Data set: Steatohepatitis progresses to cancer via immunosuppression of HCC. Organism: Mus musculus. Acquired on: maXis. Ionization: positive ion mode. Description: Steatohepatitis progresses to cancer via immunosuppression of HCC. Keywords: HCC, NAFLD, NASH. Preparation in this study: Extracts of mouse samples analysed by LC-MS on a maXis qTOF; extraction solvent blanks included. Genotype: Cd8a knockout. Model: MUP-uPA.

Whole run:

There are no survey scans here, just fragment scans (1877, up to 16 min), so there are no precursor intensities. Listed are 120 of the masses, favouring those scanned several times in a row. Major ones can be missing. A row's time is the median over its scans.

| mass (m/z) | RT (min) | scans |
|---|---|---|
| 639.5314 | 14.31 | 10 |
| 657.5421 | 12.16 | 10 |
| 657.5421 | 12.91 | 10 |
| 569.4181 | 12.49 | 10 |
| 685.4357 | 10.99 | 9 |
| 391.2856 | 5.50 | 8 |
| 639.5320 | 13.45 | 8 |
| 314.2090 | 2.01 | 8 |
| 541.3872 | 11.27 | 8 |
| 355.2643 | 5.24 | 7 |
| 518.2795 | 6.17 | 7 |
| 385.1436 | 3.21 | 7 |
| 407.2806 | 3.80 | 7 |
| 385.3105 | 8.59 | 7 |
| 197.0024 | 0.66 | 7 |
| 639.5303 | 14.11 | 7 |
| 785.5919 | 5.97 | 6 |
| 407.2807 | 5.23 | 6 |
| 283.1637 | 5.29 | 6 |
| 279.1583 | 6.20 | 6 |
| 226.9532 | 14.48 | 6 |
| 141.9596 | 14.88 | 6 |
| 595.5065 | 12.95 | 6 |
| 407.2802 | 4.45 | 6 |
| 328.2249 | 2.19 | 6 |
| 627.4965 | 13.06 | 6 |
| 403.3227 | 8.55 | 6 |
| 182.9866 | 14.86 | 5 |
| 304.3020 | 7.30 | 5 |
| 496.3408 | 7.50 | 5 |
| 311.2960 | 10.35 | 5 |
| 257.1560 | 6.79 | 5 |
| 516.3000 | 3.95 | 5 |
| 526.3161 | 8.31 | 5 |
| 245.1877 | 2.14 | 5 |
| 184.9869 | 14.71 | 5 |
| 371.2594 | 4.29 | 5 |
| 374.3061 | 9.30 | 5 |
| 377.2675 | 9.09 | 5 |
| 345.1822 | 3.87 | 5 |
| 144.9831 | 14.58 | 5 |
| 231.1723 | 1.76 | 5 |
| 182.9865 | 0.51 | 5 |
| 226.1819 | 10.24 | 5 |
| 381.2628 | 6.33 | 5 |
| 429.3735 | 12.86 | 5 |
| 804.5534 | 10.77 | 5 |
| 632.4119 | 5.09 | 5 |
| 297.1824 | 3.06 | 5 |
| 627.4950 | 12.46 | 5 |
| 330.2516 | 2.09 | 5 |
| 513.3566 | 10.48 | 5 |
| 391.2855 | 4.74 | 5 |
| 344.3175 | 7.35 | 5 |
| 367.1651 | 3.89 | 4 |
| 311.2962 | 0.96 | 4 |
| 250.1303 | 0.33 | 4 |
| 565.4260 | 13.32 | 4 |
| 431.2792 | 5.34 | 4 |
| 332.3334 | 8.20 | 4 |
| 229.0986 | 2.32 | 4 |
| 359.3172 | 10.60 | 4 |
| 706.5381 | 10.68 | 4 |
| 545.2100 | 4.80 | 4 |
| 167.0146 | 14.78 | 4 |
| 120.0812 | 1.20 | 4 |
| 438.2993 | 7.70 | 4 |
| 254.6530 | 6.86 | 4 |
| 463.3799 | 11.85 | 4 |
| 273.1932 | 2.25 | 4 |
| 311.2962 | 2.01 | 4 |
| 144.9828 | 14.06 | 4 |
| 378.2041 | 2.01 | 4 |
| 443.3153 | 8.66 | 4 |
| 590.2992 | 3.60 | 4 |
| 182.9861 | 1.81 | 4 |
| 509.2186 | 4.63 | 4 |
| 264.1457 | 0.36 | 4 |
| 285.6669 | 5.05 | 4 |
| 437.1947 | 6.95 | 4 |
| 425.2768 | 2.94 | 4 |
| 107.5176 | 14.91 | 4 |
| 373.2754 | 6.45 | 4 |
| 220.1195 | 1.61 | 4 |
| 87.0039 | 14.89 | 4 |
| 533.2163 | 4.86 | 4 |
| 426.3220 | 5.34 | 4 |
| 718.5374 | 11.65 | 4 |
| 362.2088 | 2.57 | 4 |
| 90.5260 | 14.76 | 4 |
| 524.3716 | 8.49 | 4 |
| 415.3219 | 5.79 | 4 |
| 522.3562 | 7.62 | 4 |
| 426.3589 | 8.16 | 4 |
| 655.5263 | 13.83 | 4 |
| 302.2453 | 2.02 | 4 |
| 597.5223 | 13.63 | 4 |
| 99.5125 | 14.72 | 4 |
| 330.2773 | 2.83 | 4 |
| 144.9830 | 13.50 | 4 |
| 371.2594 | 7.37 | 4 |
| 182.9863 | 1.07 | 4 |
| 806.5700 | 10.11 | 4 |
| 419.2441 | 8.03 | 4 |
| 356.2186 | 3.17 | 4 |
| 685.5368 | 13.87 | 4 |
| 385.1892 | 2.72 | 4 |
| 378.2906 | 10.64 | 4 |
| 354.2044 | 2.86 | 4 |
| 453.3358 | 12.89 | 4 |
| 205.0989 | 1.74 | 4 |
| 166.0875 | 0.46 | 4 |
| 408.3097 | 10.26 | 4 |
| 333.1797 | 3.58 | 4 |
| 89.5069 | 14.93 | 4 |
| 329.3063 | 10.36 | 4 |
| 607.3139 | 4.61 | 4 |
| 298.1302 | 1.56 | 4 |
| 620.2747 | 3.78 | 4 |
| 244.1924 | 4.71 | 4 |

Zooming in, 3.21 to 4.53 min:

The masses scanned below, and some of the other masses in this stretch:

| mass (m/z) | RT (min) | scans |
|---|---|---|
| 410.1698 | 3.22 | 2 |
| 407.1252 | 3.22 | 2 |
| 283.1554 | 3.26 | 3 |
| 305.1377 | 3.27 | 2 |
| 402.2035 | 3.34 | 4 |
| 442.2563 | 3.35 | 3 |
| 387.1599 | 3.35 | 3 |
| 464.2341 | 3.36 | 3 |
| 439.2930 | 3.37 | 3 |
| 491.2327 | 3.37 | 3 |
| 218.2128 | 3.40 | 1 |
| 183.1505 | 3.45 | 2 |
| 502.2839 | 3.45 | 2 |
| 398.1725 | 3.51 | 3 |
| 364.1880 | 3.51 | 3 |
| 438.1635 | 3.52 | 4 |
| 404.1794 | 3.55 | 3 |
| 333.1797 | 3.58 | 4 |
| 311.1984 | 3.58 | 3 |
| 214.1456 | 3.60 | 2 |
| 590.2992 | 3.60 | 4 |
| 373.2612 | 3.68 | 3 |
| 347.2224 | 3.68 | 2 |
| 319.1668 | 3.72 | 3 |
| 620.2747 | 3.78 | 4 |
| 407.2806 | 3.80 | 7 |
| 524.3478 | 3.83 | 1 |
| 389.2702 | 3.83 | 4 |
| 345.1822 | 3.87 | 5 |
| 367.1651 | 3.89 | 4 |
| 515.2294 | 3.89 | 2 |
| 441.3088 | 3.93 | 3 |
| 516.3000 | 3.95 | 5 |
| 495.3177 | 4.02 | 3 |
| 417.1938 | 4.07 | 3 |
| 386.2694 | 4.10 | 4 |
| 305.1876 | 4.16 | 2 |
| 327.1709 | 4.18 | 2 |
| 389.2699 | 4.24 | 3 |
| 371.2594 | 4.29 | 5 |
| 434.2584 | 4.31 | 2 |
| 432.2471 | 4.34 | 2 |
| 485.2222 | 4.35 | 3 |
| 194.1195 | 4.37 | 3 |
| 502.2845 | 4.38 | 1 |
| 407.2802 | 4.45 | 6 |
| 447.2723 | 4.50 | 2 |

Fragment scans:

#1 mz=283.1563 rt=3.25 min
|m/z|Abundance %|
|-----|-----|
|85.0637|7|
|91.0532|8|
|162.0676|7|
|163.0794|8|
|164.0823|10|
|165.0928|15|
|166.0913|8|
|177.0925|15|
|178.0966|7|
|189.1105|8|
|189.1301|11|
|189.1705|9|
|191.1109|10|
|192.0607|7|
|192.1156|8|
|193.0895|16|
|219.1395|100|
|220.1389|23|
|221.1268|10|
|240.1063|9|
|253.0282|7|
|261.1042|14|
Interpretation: Likely formula C15H22O5 ([M+H]+, ion C15H23O5+). A better scan would help confirm this.
Peaks: 219.1395: C14H19O2+ (CH2O2 + H2O lost); 189.1105: C9H17O4+ (C6H6O lost); 177.0925: C11H13O2+ (C4H10O3 lost); 91.0532: C7H7+ (C8H16O5 lost); 85.0637: C5H9O+ (C10H14O4 lost)

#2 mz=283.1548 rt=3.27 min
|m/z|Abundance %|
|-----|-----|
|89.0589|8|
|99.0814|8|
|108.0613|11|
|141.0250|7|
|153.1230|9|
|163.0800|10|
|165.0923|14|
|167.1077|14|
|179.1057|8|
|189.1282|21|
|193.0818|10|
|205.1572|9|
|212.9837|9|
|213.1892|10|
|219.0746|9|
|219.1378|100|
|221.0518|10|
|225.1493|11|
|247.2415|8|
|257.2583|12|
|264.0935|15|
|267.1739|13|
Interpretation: Tentative composition C15H23O5+.
Peaks: 225.1493: C13H21O3+ (C2H2O2 lost); 219.1378: C14H19O2+ (CH2O2 + H2O lost); 205.1572: C14H21O+ (CH2O4 lost); 189.1282: C13H17O+ (C2H6O4 lost); 179.1057: C11H15O2+ (C4H8O3 lost); 167.1077: C10H15O2+ (C5H8O3 lost); 165.0923: C10H13O2+ (C5H10O3 lost); 99.0814: C6H11O+ (C9H12O4 lost); 89.0589: C4H9O2+ (C11H14O3 lost)

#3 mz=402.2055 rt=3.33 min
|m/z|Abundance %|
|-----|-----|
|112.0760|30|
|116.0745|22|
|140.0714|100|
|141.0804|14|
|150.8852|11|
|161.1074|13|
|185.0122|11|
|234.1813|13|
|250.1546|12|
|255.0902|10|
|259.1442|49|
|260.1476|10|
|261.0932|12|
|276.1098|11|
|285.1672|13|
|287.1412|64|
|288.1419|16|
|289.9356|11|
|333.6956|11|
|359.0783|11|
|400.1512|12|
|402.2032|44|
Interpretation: Likely formula C21H27N3O5 ([M+H]+, ion C21H28N3O5+). A better scan would help confirm this.
Peaks: 402.2032: C21H28N3O5+ precursor; 285.1672: C15H25O5+ (C6H3N3 lost); 261.0932: C18H13O2+; 259.1442: C15H19N2O2+ (C6H9NO3 lost); 255.0902: C18H11N2+; 250.1546: C13H20N3O2+ (C8H8O3 lost); 161.1074: C10H13N2+; 140.0714: C7H10NO2+; 112.0760: C6H10NO+

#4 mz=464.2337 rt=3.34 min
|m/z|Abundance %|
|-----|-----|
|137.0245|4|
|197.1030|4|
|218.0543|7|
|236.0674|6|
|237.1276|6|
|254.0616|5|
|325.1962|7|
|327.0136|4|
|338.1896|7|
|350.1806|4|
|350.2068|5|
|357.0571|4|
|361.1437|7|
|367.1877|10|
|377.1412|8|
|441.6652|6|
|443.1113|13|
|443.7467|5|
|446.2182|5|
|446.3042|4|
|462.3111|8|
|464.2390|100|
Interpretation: Composition C21H35N3NaO7+; not identified further. Another ion of the same compound would help confirm this.
Peaks: 464.2390: C21H35N3NaO7+ precursor; 367.1877: C18H27N2O6+ (C3H8NNaO lost); 237.1276: C17H17O+; 137.0245: C7H5O3+

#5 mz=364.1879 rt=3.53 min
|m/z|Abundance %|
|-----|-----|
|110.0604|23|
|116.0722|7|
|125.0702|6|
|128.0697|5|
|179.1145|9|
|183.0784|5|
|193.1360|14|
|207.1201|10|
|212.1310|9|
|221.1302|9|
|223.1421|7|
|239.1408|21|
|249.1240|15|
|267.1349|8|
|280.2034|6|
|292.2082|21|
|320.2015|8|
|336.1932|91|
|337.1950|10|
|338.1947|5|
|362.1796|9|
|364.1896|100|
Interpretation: Tentative composition C18H26N3O5+. A better scan would help confirm this.
Peaks: 364.1896: C18H26N3O5+ precursor; 336.1932: C17H26N3O4+ (CO lost); 280.2034: C15H26N3O2+ (C3O3 lost); 267.1349: C13H19N2O4+ (C5H7NO lost); 249.1240: C13H17N2O3+ (C5H9NO2 lost); 223.1421: C12H19N2O2+ (C6H7NO3 lost); 128.0697: C6H10NO2+; 125.0702: C6H9N2O+; 116.0722: C5H10NO2+; 110.0604: C6H8NO+

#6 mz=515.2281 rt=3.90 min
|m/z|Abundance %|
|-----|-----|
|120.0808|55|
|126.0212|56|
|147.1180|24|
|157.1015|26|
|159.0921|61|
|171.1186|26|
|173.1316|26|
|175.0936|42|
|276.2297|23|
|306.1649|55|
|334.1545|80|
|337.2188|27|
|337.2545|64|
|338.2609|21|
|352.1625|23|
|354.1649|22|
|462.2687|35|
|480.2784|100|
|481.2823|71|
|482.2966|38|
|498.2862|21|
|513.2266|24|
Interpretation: Composition C29H31N4O5+; not identified further. A better scan would help confirm this.

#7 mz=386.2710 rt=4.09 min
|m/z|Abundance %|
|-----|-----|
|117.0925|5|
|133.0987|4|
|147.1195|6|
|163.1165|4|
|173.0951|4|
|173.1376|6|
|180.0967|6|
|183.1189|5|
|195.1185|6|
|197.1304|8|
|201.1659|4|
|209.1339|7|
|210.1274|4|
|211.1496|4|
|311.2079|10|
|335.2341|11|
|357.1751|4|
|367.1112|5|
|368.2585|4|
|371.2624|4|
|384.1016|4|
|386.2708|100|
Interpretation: Tentative composition C24H36NO3+. A better scan would help confirm this.

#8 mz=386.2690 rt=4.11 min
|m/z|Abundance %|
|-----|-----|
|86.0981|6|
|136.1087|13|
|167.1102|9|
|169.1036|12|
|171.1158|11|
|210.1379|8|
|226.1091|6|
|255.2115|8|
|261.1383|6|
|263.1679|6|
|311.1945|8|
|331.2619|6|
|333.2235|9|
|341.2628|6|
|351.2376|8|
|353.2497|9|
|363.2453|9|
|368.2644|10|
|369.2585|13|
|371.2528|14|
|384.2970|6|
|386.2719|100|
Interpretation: Tentative composition C24H36NO3+. A better scan would help confirm this.

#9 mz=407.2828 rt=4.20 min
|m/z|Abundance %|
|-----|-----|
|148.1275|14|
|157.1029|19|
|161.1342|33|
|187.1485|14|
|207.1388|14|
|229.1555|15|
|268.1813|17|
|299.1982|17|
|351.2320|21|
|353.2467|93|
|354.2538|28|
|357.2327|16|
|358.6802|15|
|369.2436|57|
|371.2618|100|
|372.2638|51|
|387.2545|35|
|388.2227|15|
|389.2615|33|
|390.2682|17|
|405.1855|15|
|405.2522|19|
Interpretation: Composition C24H39O5+; not identified further. A better scan would help confirm this.

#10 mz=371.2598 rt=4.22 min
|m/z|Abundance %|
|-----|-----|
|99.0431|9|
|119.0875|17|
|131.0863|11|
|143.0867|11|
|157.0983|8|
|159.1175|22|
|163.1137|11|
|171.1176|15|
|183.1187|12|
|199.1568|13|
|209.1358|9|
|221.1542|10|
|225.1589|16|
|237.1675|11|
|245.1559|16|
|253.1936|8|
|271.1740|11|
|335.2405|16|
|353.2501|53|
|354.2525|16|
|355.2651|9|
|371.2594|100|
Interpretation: Tentative composition C24H35O3+.

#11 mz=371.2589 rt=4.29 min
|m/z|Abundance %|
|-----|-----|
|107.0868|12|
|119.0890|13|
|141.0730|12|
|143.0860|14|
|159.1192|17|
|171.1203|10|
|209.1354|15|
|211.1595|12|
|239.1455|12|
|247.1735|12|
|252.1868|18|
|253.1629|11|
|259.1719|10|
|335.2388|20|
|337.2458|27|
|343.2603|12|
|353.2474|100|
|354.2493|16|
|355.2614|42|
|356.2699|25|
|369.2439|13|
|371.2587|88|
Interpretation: Tentative composition C24H35O3+.

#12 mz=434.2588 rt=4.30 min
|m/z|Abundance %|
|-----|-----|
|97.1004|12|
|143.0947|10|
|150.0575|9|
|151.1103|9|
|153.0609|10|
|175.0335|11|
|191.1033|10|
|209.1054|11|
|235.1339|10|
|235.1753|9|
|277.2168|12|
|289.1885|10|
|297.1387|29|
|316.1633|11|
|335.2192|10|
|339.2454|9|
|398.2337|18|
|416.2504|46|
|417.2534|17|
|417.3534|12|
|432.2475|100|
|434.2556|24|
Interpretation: Losses from the precursor: H2O to 416.2504. Low-mass fragments fit 97.1004 C7H13+.

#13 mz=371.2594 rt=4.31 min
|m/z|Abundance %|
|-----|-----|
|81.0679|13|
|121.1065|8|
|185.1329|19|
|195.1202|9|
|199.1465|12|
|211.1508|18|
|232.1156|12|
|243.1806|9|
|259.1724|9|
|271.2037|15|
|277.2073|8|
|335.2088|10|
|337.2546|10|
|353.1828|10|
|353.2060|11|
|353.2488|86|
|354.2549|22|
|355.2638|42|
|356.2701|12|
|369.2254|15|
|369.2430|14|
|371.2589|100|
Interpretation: Tentative composition C24H35O3+.

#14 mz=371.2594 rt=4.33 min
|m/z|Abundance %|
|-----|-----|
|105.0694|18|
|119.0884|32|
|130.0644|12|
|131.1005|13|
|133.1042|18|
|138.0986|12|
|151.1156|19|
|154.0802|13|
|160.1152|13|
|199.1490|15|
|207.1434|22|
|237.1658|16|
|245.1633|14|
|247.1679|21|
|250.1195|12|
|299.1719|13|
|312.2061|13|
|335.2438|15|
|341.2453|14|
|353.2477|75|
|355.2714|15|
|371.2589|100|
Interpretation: Tentative composition C24H35O3+.

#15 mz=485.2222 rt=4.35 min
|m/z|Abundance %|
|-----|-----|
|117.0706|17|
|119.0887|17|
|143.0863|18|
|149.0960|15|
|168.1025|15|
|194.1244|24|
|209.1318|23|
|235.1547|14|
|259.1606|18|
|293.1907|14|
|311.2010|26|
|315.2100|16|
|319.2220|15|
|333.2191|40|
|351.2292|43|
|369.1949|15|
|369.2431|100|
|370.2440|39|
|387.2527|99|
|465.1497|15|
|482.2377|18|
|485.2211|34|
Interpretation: Tentative composition C24H37O8S+.
Peaks: 485.2211: C24H37O8S+ precursor; 387.2527: C24H35O4+ (H2O4S lost); 369.2431: C21H37O3S+ (C3O5 lost); 369.1949: C16H33O7S+ (C8H4O lost); 235.1547: C11H23O5+; 209.1318: C16H17+; 149.0960: C10H13O+; 143.0863: C11H11+; 119.0887: C6H15S+; 117.0706: C9H9+

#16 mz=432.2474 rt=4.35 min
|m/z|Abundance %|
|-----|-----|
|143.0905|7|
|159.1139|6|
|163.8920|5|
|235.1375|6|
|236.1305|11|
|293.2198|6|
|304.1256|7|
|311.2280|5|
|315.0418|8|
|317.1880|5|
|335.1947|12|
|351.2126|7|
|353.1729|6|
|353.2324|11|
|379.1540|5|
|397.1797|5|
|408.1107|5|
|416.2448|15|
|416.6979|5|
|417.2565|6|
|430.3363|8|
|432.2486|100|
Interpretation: Likely formula C21H35N3O5 ([M+Na]+, ion C21H35N3NaO5+). Another ion of the same compound would help confirm this.
Peaks: 432.2486: C21H35N3NaO5+ precursor; 317.1880: C18H25N2O3+; 311.2280: C15H32N2NaO3+ (C6H3NO2 lost); 304.1256: C13H19N3NaO4+ (C8H16O lost)

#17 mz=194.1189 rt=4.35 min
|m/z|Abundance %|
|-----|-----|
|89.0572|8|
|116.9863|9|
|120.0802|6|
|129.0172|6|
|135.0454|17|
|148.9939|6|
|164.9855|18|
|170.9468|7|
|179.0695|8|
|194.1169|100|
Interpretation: Tentative composition C11H16NO2+. A better scan would help confirm this.

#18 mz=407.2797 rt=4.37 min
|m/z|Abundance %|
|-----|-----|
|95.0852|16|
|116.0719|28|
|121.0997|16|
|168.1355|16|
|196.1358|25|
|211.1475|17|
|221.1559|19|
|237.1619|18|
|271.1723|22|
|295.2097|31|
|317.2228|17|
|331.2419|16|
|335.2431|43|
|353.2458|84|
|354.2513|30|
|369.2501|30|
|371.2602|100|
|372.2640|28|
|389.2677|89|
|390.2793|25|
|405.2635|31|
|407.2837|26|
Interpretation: Composition C24H39O5+; not identified further.

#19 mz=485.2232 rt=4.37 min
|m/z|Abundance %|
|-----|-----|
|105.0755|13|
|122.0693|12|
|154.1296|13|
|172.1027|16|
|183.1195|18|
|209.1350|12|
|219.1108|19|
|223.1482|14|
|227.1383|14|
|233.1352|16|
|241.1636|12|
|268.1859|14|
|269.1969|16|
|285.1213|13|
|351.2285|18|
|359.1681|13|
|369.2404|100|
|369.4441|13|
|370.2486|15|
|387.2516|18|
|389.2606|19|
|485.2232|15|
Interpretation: Composition C24H37O8S+; not identified further. A better scan would help confirm this.

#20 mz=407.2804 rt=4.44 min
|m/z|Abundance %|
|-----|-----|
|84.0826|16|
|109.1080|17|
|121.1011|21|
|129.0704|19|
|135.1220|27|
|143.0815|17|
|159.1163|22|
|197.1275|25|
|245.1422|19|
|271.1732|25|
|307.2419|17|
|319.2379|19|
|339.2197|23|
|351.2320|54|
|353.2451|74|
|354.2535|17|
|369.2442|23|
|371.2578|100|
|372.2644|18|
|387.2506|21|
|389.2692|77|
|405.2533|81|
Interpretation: Losses from the precursor: H2O to 389.2692, 2 H2O to 371.2578, C5H8 to 339.2197. Low-mass fragments fit 129.0704 C10H9+.

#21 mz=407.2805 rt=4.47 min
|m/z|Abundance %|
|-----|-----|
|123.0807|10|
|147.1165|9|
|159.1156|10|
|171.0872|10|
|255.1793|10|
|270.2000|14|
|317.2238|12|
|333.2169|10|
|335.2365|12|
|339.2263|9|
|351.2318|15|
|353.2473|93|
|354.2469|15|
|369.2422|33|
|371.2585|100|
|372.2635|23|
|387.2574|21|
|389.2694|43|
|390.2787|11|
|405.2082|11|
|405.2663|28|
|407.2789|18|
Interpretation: Tentatively 3-Dehydrocholic acid, CC(CCC(=O)O)C1CCC2C3C(O)CC4CC(=O)CCC4(C)C3CC(O)C12C or a related isomer (C24H38O5, [M+H]+). Class: Steroids and steroid derivatives.
Peaks: 407.2789: C24H39O5+ precursor; 389.2694: C24H37O4+ (H2O lost); 371.2585: C24H35O3+ (2 H2O lost); 353.2473: C24H33O2+ (3 H2O lost); 335.2365: C24H31O+; 317.2238: C24H29+; 159.1156: C12H15+; 147.1165: C11H15+; 123.0807: C8H11O+
Possible structures for C24H38O5 [M+H]+ (probability): 24% 3-Dehydrocholic acid, CC(CCC(=O)O)C1CCC2C3C(O)CC4CC(=O)CCC4(C)C3CC(O)C12C; 76% not listed

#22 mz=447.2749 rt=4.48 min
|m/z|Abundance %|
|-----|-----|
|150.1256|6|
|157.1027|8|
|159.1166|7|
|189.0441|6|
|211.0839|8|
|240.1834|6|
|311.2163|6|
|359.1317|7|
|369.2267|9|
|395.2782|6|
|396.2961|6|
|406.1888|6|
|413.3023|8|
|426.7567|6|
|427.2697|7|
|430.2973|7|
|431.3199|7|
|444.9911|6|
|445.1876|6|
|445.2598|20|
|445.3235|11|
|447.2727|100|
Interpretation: Tentative composition C24H40NaO6+. A better scan would help confirm this.

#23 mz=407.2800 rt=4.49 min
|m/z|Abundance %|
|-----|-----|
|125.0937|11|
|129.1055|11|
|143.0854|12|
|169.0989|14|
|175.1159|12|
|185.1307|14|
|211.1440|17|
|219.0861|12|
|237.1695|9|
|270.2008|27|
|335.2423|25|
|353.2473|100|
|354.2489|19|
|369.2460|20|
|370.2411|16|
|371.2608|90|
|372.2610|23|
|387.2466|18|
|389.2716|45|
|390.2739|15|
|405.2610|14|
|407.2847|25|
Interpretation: Composition C24H39O5+; not identified further. A better scan would help confirm this.
Peaks: 389.2716: C24H37O4+ (H2O lost); 371.2608: C24H35O3+ (2 H2O lost); 353.2473: C24H33O2+ (3 H2O lost); 237.1695: C11H25O5+ (C13H14 lost); 185.1307: C14H17+; 143.0854: C11H11+

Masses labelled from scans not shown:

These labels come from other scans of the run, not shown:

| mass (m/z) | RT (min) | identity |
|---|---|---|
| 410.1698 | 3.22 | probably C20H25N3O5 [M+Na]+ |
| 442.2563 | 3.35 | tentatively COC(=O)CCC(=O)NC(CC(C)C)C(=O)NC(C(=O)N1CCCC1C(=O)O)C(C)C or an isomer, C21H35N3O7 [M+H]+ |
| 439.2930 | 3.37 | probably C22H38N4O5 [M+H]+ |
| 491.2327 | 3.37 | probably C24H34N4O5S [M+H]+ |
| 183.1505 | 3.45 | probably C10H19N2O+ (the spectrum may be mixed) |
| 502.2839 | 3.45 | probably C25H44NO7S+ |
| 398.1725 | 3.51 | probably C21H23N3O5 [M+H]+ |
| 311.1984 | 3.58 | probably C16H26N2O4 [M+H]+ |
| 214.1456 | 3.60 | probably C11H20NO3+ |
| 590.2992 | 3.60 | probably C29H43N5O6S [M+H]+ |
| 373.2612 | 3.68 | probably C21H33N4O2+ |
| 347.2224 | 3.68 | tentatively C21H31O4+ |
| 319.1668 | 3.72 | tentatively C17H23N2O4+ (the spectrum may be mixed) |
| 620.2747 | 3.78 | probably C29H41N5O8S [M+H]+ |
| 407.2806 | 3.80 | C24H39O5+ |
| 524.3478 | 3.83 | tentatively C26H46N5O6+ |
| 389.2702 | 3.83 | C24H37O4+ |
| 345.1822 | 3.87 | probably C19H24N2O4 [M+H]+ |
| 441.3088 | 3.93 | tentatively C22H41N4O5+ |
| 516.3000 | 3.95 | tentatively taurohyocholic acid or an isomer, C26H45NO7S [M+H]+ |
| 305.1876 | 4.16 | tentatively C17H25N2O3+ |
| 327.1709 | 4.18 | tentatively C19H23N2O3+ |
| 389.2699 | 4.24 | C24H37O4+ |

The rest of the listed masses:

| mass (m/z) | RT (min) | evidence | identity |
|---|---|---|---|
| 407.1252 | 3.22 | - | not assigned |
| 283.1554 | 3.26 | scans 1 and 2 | probably C15H22O5 [M+H]+ |
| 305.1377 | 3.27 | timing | probably [M+Na]+ of the molecule that gives 283.1554 (C15H22O5) |
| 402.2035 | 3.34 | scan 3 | probably C21H27N3O5 [M+H]+ |
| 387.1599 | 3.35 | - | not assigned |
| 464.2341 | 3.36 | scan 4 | probably C21H35N3NaO7+ |
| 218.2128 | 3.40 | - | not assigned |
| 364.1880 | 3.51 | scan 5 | tentatively C18H26N3O5+ |
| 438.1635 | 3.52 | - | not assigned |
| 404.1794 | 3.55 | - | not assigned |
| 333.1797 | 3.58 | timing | probably [M+Na]+ of the molecule that gives 311.1984 (C16H26N2O4) |
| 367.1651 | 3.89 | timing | probably [M+Na]+ of the molecule that gives 345.1822 (C19H24N2O4) |
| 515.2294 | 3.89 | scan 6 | probably C29H31N4O5+ |
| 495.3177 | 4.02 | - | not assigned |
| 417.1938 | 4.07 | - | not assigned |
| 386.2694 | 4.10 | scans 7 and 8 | tentatively C24H36NO3+ |
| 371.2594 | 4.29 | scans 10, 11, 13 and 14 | tentatively C24H35O3+ |
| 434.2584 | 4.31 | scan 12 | not assigned |
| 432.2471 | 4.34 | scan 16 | probably C21H35N3O5 [M+Na]+ |
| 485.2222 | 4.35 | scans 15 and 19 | tentatively C24H37O8S+ |
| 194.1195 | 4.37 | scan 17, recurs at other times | tentatively C11H16NO2+ (perhaps background, or a peak's tail) |
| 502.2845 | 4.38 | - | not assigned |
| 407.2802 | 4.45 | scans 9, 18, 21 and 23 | tentatively 3-Dehydrocholic acid or an isomer, C24H38O5 [M+H]+ |
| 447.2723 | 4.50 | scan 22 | tentatively C24H40NaO6+ |

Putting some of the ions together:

- At 3.26 min, 2 masses probably come from one molecule, C15H22O5: 283.1554 [M+H]+ and 305.1377 [M+Na]+.
- At 3.58 min, 2 masses probably come from one molecule, C16H26N2O4: 311.1984 [M+H]+ and 333.1797 [M+Na]+.
- At 3.87 min, 2 masses probably come from one molecule, C19H24N2O4: 345.1822 [M+H]+ and 367.1651 [M+Na]+.